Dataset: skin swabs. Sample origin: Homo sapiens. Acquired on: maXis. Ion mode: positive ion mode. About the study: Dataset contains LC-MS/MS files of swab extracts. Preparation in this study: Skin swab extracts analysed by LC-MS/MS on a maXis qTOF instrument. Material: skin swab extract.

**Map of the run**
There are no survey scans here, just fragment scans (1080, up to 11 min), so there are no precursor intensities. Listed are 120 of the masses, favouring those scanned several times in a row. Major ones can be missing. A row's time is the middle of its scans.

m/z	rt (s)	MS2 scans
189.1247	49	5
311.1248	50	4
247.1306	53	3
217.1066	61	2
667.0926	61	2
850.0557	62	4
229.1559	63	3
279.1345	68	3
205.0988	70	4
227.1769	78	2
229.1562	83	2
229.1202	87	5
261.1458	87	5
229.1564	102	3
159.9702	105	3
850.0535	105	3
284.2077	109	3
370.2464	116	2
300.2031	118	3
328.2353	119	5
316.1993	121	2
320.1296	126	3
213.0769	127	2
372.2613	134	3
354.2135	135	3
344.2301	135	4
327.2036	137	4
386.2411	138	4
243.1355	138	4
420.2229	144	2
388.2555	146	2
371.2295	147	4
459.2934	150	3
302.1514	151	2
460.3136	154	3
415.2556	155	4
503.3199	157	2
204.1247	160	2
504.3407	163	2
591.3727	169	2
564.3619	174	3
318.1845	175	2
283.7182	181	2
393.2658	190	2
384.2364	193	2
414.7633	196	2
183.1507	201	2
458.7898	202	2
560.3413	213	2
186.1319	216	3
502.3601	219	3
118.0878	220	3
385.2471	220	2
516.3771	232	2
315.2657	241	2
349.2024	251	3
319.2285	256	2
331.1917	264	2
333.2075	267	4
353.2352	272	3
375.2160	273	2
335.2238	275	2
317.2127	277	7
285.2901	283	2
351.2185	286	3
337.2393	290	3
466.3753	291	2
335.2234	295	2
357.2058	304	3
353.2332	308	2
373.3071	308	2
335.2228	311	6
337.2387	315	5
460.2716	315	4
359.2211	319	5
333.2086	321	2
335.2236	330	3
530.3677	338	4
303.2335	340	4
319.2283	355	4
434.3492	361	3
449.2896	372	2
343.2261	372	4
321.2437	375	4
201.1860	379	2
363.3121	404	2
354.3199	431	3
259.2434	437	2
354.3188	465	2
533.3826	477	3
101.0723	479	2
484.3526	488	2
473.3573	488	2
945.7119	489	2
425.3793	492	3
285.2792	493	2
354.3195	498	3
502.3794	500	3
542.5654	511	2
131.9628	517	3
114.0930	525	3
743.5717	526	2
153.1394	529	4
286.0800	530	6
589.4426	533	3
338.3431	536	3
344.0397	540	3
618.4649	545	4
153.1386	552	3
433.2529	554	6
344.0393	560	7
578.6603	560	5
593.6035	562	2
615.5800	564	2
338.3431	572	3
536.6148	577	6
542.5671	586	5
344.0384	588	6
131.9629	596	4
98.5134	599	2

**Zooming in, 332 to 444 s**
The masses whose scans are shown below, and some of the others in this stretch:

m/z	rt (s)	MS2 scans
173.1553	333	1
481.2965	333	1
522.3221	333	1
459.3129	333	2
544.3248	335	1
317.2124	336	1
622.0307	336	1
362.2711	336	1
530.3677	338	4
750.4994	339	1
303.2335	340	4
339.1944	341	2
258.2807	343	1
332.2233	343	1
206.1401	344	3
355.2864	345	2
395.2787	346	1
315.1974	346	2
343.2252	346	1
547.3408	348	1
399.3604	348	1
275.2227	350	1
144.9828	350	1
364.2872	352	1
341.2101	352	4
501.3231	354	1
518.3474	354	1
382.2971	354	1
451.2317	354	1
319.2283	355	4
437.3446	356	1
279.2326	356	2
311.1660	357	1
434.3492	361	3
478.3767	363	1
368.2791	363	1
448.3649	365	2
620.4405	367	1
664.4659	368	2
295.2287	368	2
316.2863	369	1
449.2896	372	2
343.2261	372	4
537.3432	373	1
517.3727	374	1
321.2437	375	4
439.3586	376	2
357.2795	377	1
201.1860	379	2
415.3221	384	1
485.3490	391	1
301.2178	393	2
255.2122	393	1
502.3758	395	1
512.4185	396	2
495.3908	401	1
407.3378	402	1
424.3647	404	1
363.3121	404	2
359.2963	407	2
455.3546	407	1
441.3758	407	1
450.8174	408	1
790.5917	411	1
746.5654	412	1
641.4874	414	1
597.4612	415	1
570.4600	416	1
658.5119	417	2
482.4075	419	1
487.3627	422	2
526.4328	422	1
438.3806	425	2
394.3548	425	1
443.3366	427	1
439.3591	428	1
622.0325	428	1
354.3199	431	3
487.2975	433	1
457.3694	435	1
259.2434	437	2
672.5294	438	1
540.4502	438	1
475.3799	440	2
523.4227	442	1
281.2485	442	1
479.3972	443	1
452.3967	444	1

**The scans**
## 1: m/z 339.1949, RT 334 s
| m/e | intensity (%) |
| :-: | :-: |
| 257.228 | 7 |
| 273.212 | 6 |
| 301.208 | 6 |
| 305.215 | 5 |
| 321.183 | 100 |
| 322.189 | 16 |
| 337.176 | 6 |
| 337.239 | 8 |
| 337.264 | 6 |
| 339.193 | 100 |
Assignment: Ion C20H28NaO3+, likely [M+Na]+ of C20H28O3; structure open. This scan alone may not settle the call. Estimated probability 0.82.
Structure candidates for C20H28O3 [M+Na]+, most likely first:
- CC(C)(O)c1ccc2c(c1)CCC1C(C)(C(=O)O)CCCC21C, p=16%
- CC(C)c1ccc2c(c1)C(O)CC1C(C)(C(=O)O)CCCC21C, p=8%
- other, p=76%
Peaks:
- m/z 339.193 precursor
- m/z 321.183 C20H26NaO2+

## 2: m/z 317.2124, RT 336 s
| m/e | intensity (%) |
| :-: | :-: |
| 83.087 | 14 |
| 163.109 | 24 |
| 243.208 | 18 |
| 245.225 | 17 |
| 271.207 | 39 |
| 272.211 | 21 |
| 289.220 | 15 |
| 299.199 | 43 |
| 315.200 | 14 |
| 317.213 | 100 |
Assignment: Ion C20H29O3+, likely [M+H]+ of C20H28O3; structure open.

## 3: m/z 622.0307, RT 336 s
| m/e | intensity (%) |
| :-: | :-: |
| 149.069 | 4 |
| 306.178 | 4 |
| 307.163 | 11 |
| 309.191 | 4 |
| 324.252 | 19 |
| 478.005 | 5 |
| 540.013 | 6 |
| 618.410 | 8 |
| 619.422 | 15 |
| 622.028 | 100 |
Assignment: Unknown.

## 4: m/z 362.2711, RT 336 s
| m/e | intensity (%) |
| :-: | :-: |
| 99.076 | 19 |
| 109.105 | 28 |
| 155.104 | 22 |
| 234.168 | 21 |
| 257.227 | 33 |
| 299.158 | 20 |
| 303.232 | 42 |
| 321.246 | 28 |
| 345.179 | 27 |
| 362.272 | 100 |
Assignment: Best ion formula, uncertain: C22H36NO3+. This scan alone may not settle the call.

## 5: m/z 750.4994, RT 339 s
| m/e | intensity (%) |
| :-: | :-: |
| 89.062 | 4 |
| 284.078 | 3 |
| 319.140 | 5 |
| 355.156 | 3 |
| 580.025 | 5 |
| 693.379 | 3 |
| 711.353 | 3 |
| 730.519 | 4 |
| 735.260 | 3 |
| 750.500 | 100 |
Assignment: Best ion formula, uncertain: C38H72NO13+. The call may need more than this one scan.

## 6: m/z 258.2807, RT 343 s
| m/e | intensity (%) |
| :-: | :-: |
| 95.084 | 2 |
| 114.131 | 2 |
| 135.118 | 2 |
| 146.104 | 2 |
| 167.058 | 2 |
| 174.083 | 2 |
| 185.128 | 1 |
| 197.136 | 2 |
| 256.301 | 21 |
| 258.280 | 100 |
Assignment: Best ion formula, uncertain: C16H36NO+. This scan alone may not settle the call.

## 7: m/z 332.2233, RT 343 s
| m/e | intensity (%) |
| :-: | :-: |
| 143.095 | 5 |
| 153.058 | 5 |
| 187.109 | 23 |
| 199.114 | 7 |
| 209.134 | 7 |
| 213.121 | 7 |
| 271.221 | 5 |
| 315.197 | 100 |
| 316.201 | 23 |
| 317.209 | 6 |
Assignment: Tentatively CC(C)c1ccc2c(c1)C(=O)CC1C(C)(C(=O)O)CCCC21C (C20H26O3, [M+NH4]+). Estimated probability 0.54.
Structure candidates for C20H26O3 [M+NH4]+, most likely first:
- CC(C)c1ccc2c(c1)C(=O)CC1C(C)(C(=O)O)CCCC21C, p=54%
- CC(C)c1ccc2c(c1)C(=O)CC1C(C)(OC=O)CCCC21C, p=8%
- CC(C)c1cc2c(cc1O)C1(C)CCCC3(C)C(=O)OC(C2)C31, p=6%
- CC(C)c1ccc2c(c1)CC(=O)C1C(C)(C(=O)O)CCCC21C, p=5%
- CC(C)c1ccc2c(c1)C(=O)CC1(C)C(C(=O)O)CCCC21C, p=5%
- other, p=22%
Peaks:
- m/z 315.197 C20H27O3+

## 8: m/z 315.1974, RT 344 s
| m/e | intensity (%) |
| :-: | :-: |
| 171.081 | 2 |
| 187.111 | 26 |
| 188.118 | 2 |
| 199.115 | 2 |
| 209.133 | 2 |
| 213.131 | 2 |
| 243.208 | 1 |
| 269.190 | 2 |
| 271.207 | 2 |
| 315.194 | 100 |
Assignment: Appears at about the same time as scan 7, and together they fit one molecule, C20H26O3, as [M+NH4]+ there and [M+H]+ here. From this scan alone: Formula C20H26O3, ion [M+H]+. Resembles 1,4a-dimethyl-9-oxo-7-propan-2-yl-3,4,10,10a-tetrahydro-2H-phenanthrene-1-carboxylic acid (O=C(O)C1(C)CCCC2(C)c3ccc(C(C)C)cc3C(=O)CC12) but not peak for peak; possibly an isomer.
Peaks:
- m/z 315.194 precursor
- m/z 271.207 C19H27O+
- m/z 269.190 C19H25O+
- m/z 209.133 C16H17+
- m/z 187.111 C13H15O+
- m/z 171.081 C12H11O+

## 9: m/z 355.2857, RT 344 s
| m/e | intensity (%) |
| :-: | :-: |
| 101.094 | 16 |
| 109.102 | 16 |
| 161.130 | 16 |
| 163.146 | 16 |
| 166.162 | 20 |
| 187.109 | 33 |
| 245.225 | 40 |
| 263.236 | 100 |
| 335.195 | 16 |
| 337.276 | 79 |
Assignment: Likely the lipid MG 18:2 (C21H38O4, [M+H]+). Estimated probability 0.90.
Peaks:
- m/z 337.276 C21H37O3+
- m/z 263.236 C18H31O+
- m/z 245.225 C18H29+
- m/z 109.102 C8H13+
- m/z 101.094 C6H13O+

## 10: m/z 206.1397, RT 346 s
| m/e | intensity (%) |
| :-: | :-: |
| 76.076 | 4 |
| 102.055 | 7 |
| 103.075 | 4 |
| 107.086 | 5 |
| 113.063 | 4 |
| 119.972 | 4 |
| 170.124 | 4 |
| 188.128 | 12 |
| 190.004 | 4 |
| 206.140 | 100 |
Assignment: Ion C9H20NO4+, likely [M+H]+ of C9H19NO4; structure open.

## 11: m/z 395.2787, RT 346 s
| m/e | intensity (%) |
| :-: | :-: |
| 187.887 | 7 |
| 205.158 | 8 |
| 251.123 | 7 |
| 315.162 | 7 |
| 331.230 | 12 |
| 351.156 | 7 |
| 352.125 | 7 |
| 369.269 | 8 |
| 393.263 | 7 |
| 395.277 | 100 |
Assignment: Best ion formula, uncertain: C21H40NaO5+. Another ion of the same compound would help confirm this.

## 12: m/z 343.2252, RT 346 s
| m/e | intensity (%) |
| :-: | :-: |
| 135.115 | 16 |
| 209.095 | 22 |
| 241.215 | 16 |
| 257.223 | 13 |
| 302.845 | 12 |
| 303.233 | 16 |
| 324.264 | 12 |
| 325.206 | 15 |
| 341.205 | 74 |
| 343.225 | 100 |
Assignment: Best ion formula, uncertain: C20H32NaO3+. Another ion of the same compound would help confirm this.

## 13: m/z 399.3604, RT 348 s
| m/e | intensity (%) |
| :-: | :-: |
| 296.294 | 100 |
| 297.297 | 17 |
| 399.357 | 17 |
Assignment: Likely pendecamaine, CCCCCCCCCCCCCCCC(=O)NCCC[N+](C)(C)CC(=O)[O-] or a close isomer (C23H46N2O3, [M+H]+). Estimated probability 0.80. Class: Carboxylic acids and derivatives.
Peaks:
- m/z 399.357 precursor
- m/z 296.294 C19H38NO+

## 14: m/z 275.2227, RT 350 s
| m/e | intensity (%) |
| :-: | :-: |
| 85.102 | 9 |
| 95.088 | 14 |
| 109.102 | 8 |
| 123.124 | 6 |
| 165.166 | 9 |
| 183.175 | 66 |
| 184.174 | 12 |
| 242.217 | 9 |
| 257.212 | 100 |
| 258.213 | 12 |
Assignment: Likely the lipid MG 12:0 (C15H30O4, [M+H]+). This scan alone may not settle the call. Estimated probability 0.74.
Peaks:
- m/z 257.212 C15H29O3+
- m/z 183.175 C12H23O+
- m/z 109.102 C8H13+
- m/z 85.102 C6H13+

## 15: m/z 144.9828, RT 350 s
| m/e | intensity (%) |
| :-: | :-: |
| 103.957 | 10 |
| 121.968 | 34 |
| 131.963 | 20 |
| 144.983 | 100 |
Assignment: Reads as chromium adduct ion (CrC2H7NO3+). Estimated probability 0.86.

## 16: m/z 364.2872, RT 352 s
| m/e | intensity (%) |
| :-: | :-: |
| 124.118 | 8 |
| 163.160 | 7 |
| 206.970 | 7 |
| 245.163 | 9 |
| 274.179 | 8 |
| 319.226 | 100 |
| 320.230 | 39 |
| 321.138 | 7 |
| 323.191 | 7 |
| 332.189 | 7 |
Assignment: Neutral losses: C2H7N to 319.226. Ranked ion formulas (unconfirmed): C22H38NO3+ 0.13.

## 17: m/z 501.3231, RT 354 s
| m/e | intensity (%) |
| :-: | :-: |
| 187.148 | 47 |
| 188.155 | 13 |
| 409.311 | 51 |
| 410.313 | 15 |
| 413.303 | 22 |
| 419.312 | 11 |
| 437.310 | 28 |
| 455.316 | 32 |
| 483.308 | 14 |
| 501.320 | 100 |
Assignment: Best ion formula, uncertain: C30H45O6+. Estimated probability 0.77.
Peaks:
- m/z 501.320 precursor
- m/z 483.308 C30H43O5+
- m/z 455.316 C29H43O4+
- m/z 437.310 C29H41O3+
- m/z 419.312 C26H43O4+
- m/z 413.303 C27H41O3+
- m/z 409.311 C28H41O2+
- m/z 187.148 C14H19+

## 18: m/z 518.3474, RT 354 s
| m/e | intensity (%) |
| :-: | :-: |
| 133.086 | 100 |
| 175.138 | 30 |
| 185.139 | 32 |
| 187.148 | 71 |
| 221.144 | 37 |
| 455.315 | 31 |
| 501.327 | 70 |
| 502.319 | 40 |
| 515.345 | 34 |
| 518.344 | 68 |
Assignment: Best ion formula, uncertain: C30H48NO6+. Another ion of the same compound would help confirm this.

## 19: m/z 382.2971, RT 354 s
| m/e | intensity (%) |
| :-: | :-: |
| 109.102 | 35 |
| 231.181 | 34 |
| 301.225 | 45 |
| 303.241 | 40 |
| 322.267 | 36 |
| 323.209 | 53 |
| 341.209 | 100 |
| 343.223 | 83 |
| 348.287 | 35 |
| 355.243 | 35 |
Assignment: Best ion formula, uncertain: C20H41NNaO4+. Another ion of the same compound would help confirm this.

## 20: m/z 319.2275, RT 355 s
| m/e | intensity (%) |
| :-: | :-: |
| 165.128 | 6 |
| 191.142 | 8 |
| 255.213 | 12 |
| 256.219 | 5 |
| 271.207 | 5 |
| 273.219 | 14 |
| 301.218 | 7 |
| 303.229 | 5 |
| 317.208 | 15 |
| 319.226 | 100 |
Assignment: Ion formula C20H31O3+; adduct and structure open. Estimated probability 1.00.
Peaks:
- m/z 319.226 precursor
- m/z 301.218 C20H29O2+
- m/z 273.219 C19H29O+
- m/z 271.207 C19H27O+
- m/z 255.213 C19H27+
- m/z 191.142 C13H19O+
- m/z 165.128 C11H17O+

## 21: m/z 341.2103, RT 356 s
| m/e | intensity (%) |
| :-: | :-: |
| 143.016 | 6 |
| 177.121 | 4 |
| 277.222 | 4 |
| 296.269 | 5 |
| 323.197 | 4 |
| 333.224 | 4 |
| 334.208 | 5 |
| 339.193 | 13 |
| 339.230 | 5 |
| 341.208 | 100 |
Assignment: Best ion formula, uncertain: C20H30NaO3+. This scan alone may not settle the call.

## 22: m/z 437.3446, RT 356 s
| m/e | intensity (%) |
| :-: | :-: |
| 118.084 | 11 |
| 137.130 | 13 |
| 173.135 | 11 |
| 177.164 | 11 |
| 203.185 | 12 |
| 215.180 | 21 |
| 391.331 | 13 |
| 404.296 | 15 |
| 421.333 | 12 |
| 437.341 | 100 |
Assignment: Best ion formula, uncertain: C30H45O2+. This scan alone may not settle the call.

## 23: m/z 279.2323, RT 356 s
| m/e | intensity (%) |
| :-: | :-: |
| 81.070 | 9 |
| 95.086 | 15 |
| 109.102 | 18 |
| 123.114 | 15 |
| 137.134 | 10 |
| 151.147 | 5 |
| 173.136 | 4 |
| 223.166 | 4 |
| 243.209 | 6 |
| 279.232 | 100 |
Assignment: Ion formula C18H31O2+; adduct and structure open. Estimated probability 0.99.
Peaks:
- m/z 279.232 precursor
- m/z 243.209 C18H27+
- m/z 151.147 C11H19+
- m/z 137.134 C10H17+
- m/z 109.102 C8H13+
- m/z 95.086 C7H11+
- m/z 81.070 C6H9+

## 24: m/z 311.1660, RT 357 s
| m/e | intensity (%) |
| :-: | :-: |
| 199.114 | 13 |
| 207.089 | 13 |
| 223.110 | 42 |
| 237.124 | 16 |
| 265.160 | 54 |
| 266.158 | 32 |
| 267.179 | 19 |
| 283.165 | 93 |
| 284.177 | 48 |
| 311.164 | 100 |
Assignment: Neutral losses: CO2 to 267.179, CH2O2 to 265.160.

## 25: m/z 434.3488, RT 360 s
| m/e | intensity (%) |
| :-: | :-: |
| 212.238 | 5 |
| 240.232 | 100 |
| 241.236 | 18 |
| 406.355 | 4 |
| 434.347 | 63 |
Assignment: Ion C23H48NO6+, likely [M+H]+ of C23H47NO6; structure open. Estimated probability 0.84.
Structure candidates for C23H47NO6 [M+H]+, most likely first:
- CCCCCCCCCCCCN(C=O)CCOCCOCCOCCOCCO (in silico), p=23%
- other, p=77%
Peaks:
- m/z 434.347 precursor
- m/z 406.355 C22H48NO5+
- m/z 240.232 C15H30NO+
- m/z 212.238 C14H30N+

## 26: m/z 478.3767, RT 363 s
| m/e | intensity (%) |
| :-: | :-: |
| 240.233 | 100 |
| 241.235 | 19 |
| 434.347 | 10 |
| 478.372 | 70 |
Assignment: Best ion formula, uncertain: C25H52NO7+. Estimated probability 0.54.
Structure candidates for C25H51NO7 [M+H]+, most likely first:
- CCCCCCCCCCCCN(C=O)CCOCCOCCOCCOCCOCCO (in silico), p=20%
- other, p=80%
Peaks:
- m/z 478.372 precursor
- m/z 434.347 C23H48NO6+
- m/z 240.233 C15H30NO+

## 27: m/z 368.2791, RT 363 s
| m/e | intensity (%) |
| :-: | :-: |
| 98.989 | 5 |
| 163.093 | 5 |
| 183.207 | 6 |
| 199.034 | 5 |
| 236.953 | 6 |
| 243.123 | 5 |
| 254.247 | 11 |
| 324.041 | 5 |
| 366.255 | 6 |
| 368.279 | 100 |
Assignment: Best ion formula, uncertain: C19H39NNaO4+. Another ion of the same compound would help confirm this.

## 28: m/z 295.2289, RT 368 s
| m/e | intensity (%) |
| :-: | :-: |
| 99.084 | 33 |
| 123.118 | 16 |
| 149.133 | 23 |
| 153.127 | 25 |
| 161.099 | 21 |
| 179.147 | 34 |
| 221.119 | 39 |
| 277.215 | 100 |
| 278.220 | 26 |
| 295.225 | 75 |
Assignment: Best ion formula, uncertain: C18H31O3+.

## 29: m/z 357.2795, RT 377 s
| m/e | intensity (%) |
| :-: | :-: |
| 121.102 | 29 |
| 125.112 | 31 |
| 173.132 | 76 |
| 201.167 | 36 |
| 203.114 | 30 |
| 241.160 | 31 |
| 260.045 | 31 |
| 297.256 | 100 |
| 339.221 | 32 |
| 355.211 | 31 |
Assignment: Best ion formula, uncertain: C24H37O2+. Some main peaks are unassigned, so the spectrum may be mixed.

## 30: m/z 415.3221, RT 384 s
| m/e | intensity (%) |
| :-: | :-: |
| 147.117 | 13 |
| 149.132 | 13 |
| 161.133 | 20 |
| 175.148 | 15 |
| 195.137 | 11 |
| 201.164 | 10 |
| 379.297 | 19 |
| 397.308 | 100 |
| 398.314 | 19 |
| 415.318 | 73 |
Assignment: Ion formula C27H43O3+; adduct and structure open. Estimated probability 0.96.
Peaks:
- m/z 415.318 precursor
- m/z 397.308 C27H41O2+
- m/z 379.297 C27H39O+
- m/z 201.164 C15H21+
- m/z 195.137 C12H19O2+
- m/z 175.148 C13H19+
- m/z 161.133 C12H17+
- m/z 149.132 C11H17+
- m/z 147.117 C11H15+

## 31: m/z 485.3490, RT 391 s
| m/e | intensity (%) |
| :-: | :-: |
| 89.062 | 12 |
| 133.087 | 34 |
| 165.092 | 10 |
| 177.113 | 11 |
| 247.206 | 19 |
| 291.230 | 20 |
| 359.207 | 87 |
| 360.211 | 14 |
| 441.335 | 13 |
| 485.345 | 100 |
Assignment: Ion C27H49O7+, likely [M+H]+ of C27H48O7; structure open. Estimated probability 0.91. Class: Benzene and substituted derivatives.
Structure candidates for C27H48O7 [M+H]+, most likely first:
- CCCCCCC(C)(C)c1ccc(OCCOCCOCCOCCOCCOCCO)cc1, p=26%
- CCCCCCCCCc1ccc(OCCOCCOCCOCCOCCOCCO)cc1, p=5%
- other, p=69%
Peaks:
- m/z 485.345 precursor
- m/z 359.207 C18H31O7+
- m/z 291.230 C19H31O2+
- m/z 247.206 C17H27O+
- m/z 165.092 C10H13O2+

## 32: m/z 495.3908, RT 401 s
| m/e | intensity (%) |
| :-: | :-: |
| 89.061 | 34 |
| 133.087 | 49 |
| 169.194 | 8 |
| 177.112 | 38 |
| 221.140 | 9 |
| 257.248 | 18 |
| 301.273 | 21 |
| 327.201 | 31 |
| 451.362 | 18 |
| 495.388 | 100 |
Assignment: Ion C26H55O8+, likely [M+H]+ of C26H54O8; structure open. Estimated probability 0.95. Class: Organooxygen compounds.
Structure candidates for C26H54O8 [M+H]+, most likely first:
- Dodecylheptaglycol, CCCCCCCCCCCCOCCOCCOCCOCCOCCOCCOCCO, p=48%
- other, p=52%
Peaks:
- m/z 495.388 precursor
- m/z 451.362 C24H51O7+
- m/z 327.201 C14H31O8+
- m/z 301.273 C18H37O3+
- m/z 257.248 C16H33O2+
- m/z 221.140 C10H21O5+
- m/z 177.112 C8H17O4+
- m/z 169.194 C12H25+
- m/z 133.087 C6H13O3+
- m/z 89.061 C4H9O2+

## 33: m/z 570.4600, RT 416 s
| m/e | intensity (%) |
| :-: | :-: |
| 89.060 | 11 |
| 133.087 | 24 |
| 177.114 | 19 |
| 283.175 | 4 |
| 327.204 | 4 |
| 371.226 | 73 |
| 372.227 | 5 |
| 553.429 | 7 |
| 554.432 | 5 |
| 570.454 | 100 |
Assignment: Ion formula C29H64NO9+; adduct and structure open. Estimated probability 0.96.
Peaks:
- m/z 570.454 precursor
- m/z 554.432 C28H60NO9+
- m/z 553.429 C29H61O9+
- m/z 371.226 C16H35O9+
- m/z 327.204 C14H31O8+
- m/z 283.175 C12H27O7+
- m/z 133.087 C6H13O3+
- m/z 89.060 C4H9O2+

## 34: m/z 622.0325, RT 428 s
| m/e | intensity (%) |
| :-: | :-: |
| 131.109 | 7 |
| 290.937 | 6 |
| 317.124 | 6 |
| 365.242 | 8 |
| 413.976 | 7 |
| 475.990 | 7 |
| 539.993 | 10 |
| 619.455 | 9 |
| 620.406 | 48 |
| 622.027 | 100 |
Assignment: No confident match or formula.

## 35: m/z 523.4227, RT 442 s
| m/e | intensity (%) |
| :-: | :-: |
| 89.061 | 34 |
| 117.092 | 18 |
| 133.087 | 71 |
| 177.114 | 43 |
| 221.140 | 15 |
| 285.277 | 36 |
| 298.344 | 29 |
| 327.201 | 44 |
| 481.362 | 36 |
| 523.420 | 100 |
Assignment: Best ion formula, uncertain: C28H59O8+. Estimated probability 0.58.
Structure candidates for C28H58O8 [M+H]+, most likely first:
- CCCCCCCCCCCCCCOCCOCCOCCOCCOCCOCCOCCO, p=38%
- CC(C)(C)OCCCCCCCCCCCCOCCOCCOCCOCCOCCOCCO, p=5%
- other, p=57%
Peaks:
- m/z 523.420 precursor
- m/z 327.201 C14H31O8+
- m/z 285.277 C18H37O2+
- m/z 117.092 C6H13O2+

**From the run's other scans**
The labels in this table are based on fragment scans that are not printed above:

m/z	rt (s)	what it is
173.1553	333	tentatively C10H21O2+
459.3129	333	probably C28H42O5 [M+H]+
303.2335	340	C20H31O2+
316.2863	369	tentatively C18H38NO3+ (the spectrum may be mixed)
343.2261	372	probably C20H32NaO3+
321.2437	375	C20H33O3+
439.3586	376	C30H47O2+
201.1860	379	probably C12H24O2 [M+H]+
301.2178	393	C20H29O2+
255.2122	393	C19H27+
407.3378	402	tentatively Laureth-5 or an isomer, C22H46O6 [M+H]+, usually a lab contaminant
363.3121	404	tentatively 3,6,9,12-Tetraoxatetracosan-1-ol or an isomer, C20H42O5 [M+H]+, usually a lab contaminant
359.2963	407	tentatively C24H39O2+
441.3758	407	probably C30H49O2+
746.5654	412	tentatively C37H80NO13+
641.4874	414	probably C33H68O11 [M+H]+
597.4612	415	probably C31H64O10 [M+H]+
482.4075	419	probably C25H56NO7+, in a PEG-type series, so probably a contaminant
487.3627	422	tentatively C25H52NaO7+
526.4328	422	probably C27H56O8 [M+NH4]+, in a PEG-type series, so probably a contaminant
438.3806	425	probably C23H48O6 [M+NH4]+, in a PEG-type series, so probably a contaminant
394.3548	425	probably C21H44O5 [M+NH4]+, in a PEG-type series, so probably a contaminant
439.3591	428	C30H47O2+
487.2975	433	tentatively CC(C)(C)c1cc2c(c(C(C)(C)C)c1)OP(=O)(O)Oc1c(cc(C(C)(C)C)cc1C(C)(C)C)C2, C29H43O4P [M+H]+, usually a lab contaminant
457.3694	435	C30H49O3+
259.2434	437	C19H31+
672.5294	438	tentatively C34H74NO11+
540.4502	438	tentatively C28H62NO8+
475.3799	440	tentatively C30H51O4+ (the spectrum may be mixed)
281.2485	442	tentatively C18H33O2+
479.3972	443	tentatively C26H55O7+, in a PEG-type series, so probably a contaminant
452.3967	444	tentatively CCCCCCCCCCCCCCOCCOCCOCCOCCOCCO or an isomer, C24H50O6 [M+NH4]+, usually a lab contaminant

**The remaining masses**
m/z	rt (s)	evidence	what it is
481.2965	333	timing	probably [M+Na]+ of the molecule that gives 459.3129 (C28H42O5)
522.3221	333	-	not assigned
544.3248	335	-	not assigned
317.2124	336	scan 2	probably C20H28O3 [M+H]+
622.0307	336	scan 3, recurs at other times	not assigned (perhaps background, or a peak's tail)
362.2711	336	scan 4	tentatively C22H36NO3+
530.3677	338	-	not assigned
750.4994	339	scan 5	tentatively C38H72NO13+
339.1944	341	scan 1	probably C20H28O3 [M+Na]+
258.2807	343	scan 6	tentatively C16H36NO+
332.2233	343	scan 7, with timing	tentatively CC(C)c1ccc2c(c1)C(=O)CC1C(C)(C(=O)O)CCCC21C, C20H26O3 [M+NH4]+, though it may just be [M+NH4]+ of the molecule that gives 315.1974 (C20H26O3)
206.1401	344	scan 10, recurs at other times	probably C9H19NO4 [M+H]+ (perhaps background, or a peak's tail)
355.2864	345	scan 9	likely MG 18:2, C21H38O4 [M+H]+
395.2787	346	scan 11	tentatively C21H40NaO5+
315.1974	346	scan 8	tentatively 1,4a-dimethyl-9-oxo-7-propan-2-yl-3,4,10,10a-tetrahydro-2H-phenanthrene-1-carboxylic acid or an isomer, C20H26O3 [M+H]+
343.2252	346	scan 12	tentatively C20H32NaO3+
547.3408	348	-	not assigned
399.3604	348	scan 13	likely pendecamaine or an isomer, C23H46N2O3 [M+H]+, usually a lab contaminant
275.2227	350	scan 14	likely MG 12:0, C15H30O4 [M+H]+
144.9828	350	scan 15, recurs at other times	probably a chromium adduct ion (perhaps background, or a peak's tail)
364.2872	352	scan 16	not assigned
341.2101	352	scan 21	tentatively C20H30NaO3+
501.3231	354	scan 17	tentatively C30H45O6+
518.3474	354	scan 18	tentatively C30H48NO6+
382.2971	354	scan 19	tentatively C20H41NNaO4+
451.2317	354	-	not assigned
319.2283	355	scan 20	C20H31O3+
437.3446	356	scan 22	tentatively C30H45O2+
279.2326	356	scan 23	C18H31O2+
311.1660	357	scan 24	not assigned
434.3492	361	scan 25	probably C23H47NO6 [M+H]+
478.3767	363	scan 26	tentatively C25H52NO7+
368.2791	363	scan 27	tentatively C19H39NNaO4+
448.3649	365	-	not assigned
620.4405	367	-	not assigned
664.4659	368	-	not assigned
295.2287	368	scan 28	tentatively C18H31O3+
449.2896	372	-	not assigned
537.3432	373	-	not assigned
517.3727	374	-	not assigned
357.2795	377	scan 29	tentatively C24H37O2+ (the spectrum may be mixed)
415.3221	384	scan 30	C27H43O3+
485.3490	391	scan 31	probably C27H48O7 [M+H]+
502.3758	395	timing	probably [M+NH4]+ of the molecule that gives 485.3490 (C27H48O7)
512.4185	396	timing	probably [M+NH4]+ of the molecule that gives 495.3908 (C26H54O8), in a PEG-type series, so probably a contaminant
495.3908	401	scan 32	probably C26H54O8 [M+H]+, in a PEG-type series, so probably a contaminant
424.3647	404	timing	probably [M+NH4]+ of the molecule that gives 407.3378 (tentatively Laureth-5 or an isomer), usually a lab contaminant
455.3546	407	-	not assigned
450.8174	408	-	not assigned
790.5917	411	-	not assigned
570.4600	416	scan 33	C29H64NO9+, in a PEG-type series, so probably a contaminant
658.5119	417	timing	probably [M+NH4]+ of the molecule that gives 641.4874 (C33H68O11)
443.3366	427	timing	probably [M+Na]+ of the molecule that gives 438.3806 (C23H48O6), in a PEG-type series, so probably a contaminant
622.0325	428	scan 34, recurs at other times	not assigned (perhaps background, or a peak's tail)
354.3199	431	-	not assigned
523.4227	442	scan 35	tentatively C28H59O8+, in a PEG-type series, so probably a contaminant

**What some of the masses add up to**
- At 333 s, 2 masses probably come from one molecule, C28H42O5: 459.3129 [M+H]+ and 481.2965 [M+Na]+.
- At 391 s, 2 masses probably come from one molecule, C27H48O7: 485.3490 [M+H]+ and 502.3758 [M+NH4]+.
- At 401 s, 2 masses probably come from one molecule, C26H54O8, in a PEG-type series, so probably a contaminant: 495.3908 [M+H]+ and 512.4185 [M+NH4]+.
- At 402 s, 2 masses probably come from one molecule, tentatively Laureth-5 or an isomer (C22H46O6), usually a lab contaminant: 407.3378 [M+H]+ and 424.3647 [M+NH4]+.
- At 414 s, 2 masses probably come from one molecule, C33H68O11: 641.4874 [M+H]+ and 658.5119 [M+NH4]+.
- At 425 s, 2 masses probably come from one molecule, C23H48O6, in a PEG-type series, so probably a contaminant: 438.3806 [M+NH4]+ and 443.3366 [M+Na]+.